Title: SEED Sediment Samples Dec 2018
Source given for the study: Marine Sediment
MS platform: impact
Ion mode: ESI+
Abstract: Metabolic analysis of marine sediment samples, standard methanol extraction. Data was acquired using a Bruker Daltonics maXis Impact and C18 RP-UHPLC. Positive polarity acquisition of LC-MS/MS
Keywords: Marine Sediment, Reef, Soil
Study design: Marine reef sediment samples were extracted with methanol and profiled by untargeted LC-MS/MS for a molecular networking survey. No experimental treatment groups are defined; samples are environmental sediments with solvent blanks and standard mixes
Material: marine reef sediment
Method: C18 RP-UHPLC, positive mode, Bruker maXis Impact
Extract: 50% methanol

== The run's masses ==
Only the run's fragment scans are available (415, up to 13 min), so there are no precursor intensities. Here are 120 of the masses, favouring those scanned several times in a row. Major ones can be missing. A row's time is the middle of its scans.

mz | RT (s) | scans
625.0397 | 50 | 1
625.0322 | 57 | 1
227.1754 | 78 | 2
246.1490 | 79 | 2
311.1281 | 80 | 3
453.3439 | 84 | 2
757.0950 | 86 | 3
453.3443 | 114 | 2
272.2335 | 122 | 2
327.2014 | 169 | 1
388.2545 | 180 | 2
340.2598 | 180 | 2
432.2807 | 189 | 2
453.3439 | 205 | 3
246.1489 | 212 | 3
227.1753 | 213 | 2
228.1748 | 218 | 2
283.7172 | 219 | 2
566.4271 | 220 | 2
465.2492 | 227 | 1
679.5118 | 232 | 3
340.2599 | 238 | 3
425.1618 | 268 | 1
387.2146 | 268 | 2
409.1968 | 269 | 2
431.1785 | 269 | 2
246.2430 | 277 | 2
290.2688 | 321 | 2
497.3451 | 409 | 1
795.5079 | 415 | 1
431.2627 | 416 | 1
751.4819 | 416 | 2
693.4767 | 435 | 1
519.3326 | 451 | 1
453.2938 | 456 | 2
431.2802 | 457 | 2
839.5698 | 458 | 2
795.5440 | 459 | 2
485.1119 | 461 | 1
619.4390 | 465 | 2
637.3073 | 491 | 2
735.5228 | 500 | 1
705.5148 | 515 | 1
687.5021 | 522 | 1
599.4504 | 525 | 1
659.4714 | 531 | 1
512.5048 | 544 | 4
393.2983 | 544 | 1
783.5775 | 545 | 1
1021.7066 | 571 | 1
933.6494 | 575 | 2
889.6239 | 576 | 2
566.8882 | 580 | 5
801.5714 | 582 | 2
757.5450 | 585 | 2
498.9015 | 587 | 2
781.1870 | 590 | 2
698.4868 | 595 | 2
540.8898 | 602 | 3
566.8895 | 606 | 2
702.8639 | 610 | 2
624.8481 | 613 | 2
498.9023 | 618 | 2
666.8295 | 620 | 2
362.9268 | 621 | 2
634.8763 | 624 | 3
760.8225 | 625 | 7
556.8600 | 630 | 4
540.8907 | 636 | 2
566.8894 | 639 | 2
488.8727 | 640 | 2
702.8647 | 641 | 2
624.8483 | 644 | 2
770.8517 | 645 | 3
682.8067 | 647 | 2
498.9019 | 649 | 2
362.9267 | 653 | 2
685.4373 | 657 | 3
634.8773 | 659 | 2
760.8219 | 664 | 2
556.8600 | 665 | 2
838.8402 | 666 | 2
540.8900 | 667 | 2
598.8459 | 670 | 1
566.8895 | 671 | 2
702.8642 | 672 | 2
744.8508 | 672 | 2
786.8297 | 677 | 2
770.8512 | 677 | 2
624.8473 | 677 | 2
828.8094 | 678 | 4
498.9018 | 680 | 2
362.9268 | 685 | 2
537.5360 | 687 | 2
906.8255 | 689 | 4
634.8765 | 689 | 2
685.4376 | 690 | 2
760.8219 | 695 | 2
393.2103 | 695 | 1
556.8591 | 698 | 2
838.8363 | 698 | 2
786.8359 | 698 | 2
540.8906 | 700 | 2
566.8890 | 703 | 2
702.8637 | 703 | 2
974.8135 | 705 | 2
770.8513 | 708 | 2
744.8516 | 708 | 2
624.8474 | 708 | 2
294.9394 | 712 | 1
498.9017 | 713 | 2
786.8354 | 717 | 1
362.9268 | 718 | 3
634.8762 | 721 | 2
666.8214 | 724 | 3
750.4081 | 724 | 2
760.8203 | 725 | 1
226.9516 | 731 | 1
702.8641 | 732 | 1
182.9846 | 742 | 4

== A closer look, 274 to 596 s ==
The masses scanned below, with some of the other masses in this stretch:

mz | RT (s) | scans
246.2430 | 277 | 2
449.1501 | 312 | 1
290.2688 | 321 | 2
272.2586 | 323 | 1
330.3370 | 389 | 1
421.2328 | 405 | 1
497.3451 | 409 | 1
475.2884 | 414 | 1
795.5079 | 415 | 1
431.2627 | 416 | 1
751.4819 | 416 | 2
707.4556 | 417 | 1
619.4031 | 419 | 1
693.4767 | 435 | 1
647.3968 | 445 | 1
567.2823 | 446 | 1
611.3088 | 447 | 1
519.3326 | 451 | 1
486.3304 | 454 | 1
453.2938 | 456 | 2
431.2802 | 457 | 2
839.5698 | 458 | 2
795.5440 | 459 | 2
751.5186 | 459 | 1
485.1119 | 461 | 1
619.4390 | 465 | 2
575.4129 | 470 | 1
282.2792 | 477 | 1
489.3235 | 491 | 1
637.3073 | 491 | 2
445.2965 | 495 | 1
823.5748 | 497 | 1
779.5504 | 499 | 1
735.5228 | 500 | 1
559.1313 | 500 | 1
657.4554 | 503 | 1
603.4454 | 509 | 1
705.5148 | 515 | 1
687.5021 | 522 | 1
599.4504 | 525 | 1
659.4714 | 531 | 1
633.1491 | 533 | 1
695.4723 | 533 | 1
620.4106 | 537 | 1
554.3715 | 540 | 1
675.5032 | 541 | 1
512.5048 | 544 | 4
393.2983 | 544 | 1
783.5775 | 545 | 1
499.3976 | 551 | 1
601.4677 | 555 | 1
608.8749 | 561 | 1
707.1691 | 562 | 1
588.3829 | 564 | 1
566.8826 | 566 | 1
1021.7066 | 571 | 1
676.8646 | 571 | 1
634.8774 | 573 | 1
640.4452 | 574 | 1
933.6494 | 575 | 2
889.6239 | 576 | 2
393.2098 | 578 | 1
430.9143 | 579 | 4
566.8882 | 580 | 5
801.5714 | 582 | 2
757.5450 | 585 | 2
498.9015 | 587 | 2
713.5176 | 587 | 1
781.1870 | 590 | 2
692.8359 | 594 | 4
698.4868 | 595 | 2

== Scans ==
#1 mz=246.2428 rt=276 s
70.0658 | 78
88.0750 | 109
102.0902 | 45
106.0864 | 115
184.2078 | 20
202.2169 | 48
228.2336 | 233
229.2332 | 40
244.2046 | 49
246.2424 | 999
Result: Composition C14H32NO2+; not identified further. A better scan would help confirm this.
Assigned peaks: 246.2424 = C14H32NO2+ (precursor); 202.2169 = C12H28NO+ (loss of C2H4O)

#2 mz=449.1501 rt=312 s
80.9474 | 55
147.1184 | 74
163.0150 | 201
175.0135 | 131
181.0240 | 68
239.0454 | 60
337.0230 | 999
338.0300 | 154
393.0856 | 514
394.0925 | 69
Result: [M+H]+ of C19H30O8P2; best candidate, uncertain: CC(C)(C)c1ccc(OP2(=O)OCC3(COP(=O)(O)OC3)CO2)c(C(C)(C)C)c1.
Possible structures for C19H30O8P2 [M+H]+ (probability): CC(C)(C)c1ccc(OP2(=O)OCC3(COP(=O)(O)OC3)CO2)c(C(C)(C)C)c1 53%; other 47%
Assigned peaks: 393.0856 = C15H23O8P2+ (loss of C4H8); 338.0300 = C11H16O8P2+•; 337.0230 = C11H15O8P2+; 163.0150 = C5H8O4P+

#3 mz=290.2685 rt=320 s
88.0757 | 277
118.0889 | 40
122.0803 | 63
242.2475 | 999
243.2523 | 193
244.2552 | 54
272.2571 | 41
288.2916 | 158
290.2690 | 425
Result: C16H36NO3+; most likely C16H35NO3 as [M+H]+. No structure assigned.
Possible structures for C16H35NO3 [M+H]+ (probability): N,N-bis(2-hydroxyethyl)dodecan-1-amine oxide, CCCCCCCCCCCC[N+]([O-])(CCO)CCO 46%; other 54%
Assigned peaks: 290.2690 = C16H36NO3+ (precursor); 272.2571 = C16H34NO2+ (loss of H2O); 242.2475 = C15H32NO+ (loss of CH4O2); 122.0803 = C4H12NO3+; 88.0757 = C4H10NO+

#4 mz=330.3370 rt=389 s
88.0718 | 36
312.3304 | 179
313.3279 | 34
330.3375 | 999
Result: Composition C20H44NO2+; not identified further.

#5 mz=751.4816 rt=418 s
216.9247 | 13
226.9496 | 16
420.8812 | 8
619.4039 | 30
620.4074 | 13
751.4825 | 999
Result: Best ion formula, uncertain: C36H72NaO14+. A better scan would help confirm this.
Possible structures for C36H72O14 [M+Na]+ (probability): CCCCCCCCCCCC(=O)OCCOCCOCCOCCOCCOCCOCCOCCOCCOCCOCCOCCO 17%; other 83%
Assigned peaks: 751.4825 = C36H72NaO14+ (precursor); 619.4039 = C30H60NaO11+

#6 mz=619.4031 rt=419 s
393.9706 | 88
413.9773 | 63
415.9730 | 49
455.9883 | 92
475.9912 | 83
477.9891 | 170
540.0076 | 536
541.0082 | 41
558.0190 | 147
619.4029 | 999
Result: Best ion formula, uncertain: C30H60NaO11+.

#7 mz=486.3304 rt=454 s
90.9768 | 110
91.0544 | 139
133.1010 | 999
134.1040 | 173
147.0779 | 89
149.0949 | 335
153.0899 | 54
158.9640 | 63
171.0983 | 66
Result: No confident formula. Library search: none.

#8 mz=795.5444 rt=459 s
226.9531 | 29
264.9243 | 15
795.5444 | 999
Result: Best ion formula, uncertain: C39H80NaO14+. This ion alone may not settle the call.

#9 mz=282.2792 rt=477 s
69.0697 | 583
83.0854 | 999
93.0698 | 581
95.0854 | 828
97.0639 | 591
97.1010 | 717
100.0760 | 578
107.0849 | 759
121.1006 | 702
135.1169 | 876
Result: C18H36NO+; most likely C18H35NO as [M+H]+. No structure assigned.
Assigned peaks: 135.1169 = C10H15+; 121.1006 = C9H13+; 107.0849 = C8H11+; 100.0760 = C5H10NO+; 97.1010 = C7H13+; 97.0639 = C6H9O+; 95.0854 = C7H11+; 93.0698 = C7H9+; 83.0854 = C6H11+; 69.0697 = C5H9+

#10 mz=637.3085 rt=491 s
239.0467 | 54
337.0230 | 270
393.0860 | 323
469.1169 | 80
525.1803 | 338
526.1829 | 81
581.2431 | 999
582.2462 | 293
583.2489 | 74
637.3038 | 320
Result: Best ion formula, uncertain: C33H51O8P2+.
Possible structures for C33H50O8P2 [M+H]+ (probability): CC(C)(C)c1ccc(OP2(=O)OCC3(CO2)COP(=O)(Oc2ccc(C(C)(C)C)cc2C(C)(C)C)OC3)c(C(C)(C)C)c1 47%; other 53%
Assigned peaks: 637.3038 = C33H51O8P2+ (precursor); 581.2431 = C29H43O8P2+ (loss of C4H8); 525.1803 = C25H35O8P2+; 469.1169 = C21H27O8P2+; 393.0860 = C15H23O8P2+; 337.0230 = C11H15O8P2+; 239.0467 = C11H12O4P+

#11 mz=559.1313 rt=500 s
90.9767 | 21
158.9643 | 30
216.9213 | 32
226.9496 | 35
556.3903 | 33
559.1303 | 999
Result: Likely siloxane background ion. A better scan would help confirm this.

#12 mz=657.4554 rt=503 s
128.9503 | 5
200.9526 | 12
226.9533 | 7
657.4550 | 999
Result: Composition C34H66NaO10+; not identified further. This ion alone may not settle the call.

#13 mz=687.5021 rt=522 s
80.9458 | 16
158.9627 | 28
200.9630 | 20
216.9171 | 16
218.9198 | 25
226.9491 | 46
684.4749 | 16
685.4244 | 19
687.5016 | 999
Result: Likely inorganic or metal-containing ion.

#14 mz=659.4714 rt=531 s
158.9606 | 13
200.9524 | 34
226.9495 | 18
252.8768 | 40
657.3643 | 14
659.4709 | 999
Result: Best ion formula, uncertain: C34H68NaO10+. This ion alone may not settle the call.

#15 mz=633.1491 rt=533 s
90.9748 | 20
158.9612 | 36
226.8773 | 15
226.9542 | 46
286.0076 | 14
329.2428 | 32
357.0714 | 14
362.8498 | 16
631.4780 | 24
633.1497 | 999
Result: Best ion formula, uncertain: C33H31Cl2N4O3S+. A better scan would help confirm this.
Possible structures for C33H30Cl2N4O3S [M+H]+ (probability): Cc1cc(C)c(C2C(C#N)=C(N)N(c3ccc(Cl)c([N+](=O)[O-])c3)C3=C2C(=O)CC(C)(C)C3)cc1CSc1ccc(Cl)cc1 8%; Cc1cc(CSc2ccc(Cl)cc2)c(C)c(C2C(C#N)=C(N)N(c3cc([N+](=O)[O-])ccc3Cl)C3=C2C(=O)CC(C)(C)C3)c1 4%; Cc1cc(C)c(C2C(C#N)=C(N)N(c3cc([N+](=O)[O-])ccc3Cl)C3=C2C(=O)CC(C)(C)C3)cc1CSc1ccc(Cl)cc1 4%; Cc1cc(C)c(C2C(C#N)=C(N)N(c3ccc(Cl)cc3[N+](=O)[O-])C3=C2C(=O)CC(C)(C)C3)cc1CSc1ccc(Cl)cc1 3%; Cc1cc(CSc2ccc(Cl)cc2)c(C)c(C2C(C#N)=C(N)N(c3ccc(Cl)c([N+](=O)[O-])c3)C3=C2C(=O)CC(C)(C)C3)c1 3%; other 78%
Assigned peaks: 633.1497 = C33H31Cl2N4O3S+ (precursor); 357.0714 = C20H18ClO2S+

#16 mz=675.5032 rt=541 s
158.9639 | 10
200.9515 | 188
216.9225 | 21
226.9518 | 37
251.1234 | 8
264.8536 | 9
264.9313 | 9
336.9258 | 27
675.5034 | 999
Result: Likely inorganic or metal-containing ion.

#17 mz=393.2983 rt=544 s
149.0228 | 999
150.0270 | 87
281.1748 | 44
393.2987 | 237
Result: C22H42NaO4+; most likely C22H42O4 as [M+Na]+. No structure assigned.

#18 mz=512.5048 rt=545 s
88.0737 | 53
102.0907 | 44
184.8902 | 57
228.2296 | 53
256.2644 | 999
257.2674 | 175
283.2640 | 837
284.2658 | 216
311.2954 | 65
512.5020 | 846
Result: Composition C32H66NO3+; not identified further. A better scan would help confirm this.

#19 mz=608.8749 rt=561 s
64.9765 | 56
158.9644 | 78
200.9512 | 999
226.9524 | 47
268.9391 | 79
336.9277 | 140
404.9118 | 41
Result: Likely inorganic or metal-containing ion.

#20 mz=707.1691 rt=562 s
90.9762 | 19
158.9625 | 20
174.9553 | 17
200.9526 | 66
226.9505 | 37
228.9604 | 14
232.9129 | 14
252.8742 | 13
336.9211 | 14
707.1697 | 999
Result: Likely siloxane background ion. A better scan would help confirm this.

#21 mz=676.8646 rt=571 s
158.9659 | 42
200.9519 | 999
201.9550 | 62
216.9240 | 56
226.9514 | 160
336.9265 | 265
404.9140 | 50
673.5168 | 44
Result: Likely inorganic or metal-containing ion.

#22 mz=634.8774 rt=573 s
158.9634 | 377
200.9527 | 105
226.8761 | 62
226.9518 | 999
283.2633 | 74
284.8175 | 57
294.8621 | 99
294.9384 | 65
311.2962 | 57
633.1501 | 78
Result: Likely salt cluster ion.

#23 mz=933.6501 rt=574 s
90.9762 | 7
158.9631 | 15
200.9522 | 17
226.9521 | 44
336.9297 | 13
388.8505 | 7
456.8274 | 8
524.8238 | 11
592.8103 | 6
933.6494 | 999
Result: Best ion formula, uncertain: C48H94NaO15+. This ion alone may not settle the call.

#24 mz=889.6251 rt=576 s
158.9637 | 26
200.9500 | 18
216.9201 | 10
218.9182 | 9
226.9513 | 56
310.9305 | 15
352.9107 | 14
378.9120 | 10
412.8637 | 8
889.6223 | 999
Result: Best ion formula, uncertain: C46H90NaO14+. A better scan would help confirm this.

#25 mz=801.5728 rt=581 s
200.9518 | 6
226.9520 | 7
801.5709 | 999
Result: Best ion formula, uncertain: C42H82NaO12+. This ion alone may not settle the call.

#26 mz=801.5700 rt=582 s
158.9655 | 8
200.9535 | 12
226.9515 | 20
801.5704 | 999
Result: Best ion formula, uncertain: C42H82NaO12+. This ion alone may not settle the call.

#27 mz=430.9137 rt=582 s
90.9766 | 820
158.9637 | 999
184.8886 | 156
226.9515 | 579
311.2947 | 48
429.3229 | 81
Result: Likely salt cluster ion.

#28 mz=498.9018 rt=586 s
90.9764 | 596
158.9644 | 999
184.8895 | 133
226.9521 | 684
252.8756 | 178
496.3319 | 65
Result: Likely salt cluster ion.

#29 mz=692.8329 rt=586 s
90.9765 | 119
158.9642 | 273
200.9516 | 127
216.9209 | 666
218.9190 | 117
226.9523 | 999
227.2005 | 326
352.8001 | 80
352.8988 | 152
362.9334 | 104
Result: Likely inorganic or metal-containing ion.

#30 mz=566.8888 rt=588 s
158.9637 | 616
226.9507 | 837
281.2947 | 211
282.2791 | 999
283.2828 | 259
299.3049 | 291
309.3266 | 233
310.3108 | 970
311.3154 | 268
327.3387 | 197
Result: Likely salt cluster ion.

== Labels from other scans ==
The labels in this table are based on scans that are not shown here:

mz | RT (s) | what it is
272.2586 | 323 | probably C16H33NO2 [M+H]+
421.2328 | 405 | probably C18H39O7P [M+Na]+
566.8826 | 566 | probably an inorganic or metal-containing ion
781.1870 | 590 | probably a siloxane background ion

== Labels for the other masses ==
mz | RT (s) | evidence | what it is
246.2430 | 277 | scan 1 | probably C14H32NO2+
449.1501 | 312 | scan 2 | tentatively CC(C)(C)c1ccc(OP2(=O)OCC3(COP(=O)(O)OC3)CO2)c(C(C)(C)C)c1, C19H30O8P2 [M+H]+, usually a lab contaminant
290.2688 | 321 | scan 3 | probably C16H35NO3 [M+H]+
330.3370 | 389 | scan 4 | probably C20H44NO2+
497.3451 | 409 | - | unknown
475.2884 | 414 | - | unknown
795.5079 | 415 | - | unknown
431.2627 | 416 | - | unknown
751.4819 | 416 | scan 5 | tentatively C36H72NaO14+
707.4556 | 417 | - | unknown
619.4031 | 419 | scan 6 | tentatively C30H60NaO11+
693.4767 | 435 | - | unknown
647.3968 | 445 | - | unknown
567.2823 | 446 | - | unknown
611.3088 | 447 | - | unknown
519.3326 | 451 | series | likely a PEG-type polymer or detergent, in a series with steps of C2H4O
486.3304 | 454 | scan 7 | unknown
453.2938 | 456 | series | likely a PEG-type polymer or detergent, in a series with steps of C2H4O
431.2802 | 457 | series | likely a PEG-type polymer or detergent, in a series with steps of C2H4O
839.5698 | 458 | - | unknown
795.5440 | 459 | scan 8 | tentatively C39H80NaO14+
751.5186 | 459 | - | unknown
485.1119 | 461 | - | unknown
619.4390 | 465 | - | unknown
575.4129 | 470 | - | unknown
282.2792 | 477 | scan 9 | probably C18H35NO [M+H]+
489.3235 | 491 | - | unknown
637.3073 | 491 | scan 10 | tentatively C33H51O8P2+
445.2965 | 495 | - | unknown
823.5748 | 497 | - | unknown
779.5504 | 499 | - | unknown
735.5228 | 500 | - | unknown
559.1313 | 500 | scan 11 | probably a siloxane background ion
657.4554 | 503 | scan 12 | probably C34H66NaO10+
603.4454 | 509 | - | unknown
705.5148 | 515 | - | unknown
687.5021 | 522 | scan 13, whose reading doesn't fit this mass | unknown
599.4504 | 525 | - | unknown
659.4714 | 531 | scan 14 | tentatively C34H68NaO10+
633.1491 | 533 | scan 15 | tentatively C33H31Cl2N4O3S+
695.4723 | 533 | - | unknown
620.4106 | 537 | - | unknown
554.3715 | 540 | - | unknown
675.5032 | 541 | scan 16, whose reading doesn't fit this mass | unknown
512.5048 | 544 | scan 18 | probably C32H66NO3+
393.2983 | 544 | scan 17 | probably C22H42O4 [M+Na]+
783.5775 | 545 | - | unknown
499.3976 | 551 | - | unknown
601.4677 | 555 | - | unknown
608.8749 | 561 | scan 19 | probably an inorganic or metal-containing ion
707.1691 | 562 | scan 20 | probably a siloxane background ion
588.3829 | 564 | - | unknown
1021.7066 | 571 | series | likely a PEG-type polymer or detergent, in a series with steps of C2H4O
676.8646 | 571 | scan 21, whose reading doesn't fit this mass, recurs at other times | unknown (perhaps background, or a peak's tail)
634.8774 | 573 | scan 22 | probably a salt cluster ion
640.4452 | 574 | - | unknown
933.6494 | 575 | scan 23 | tentatively C48H94NaO15+, in a PEG-type series, so probably a contaminant
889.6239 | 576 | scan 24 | tentatively C46H90NaO14+, in a PEG-type series, so probably a contaminant
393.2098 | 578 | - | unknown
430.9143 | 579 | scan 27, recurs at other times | probably a salt cluster ion (perhaps background, or a peak's tail)
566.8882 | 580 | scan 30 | probably a salt cluster ion
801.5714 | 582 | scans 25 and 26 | tentatively C42H82NaO12+, in a PEG-type series, so probably a contaminant
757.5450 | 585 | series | likely a PEG-type polymer or detergent, in a series with steps of C2H4O
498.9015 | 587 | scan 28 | probably a salt cluster ion
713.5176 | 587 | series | likely a PEG-type polymer or detergent, in a series with steps of C2H4O
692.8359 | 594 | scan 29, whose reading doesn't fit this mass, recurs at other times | unknown (perhaps background, or a peak's tail)
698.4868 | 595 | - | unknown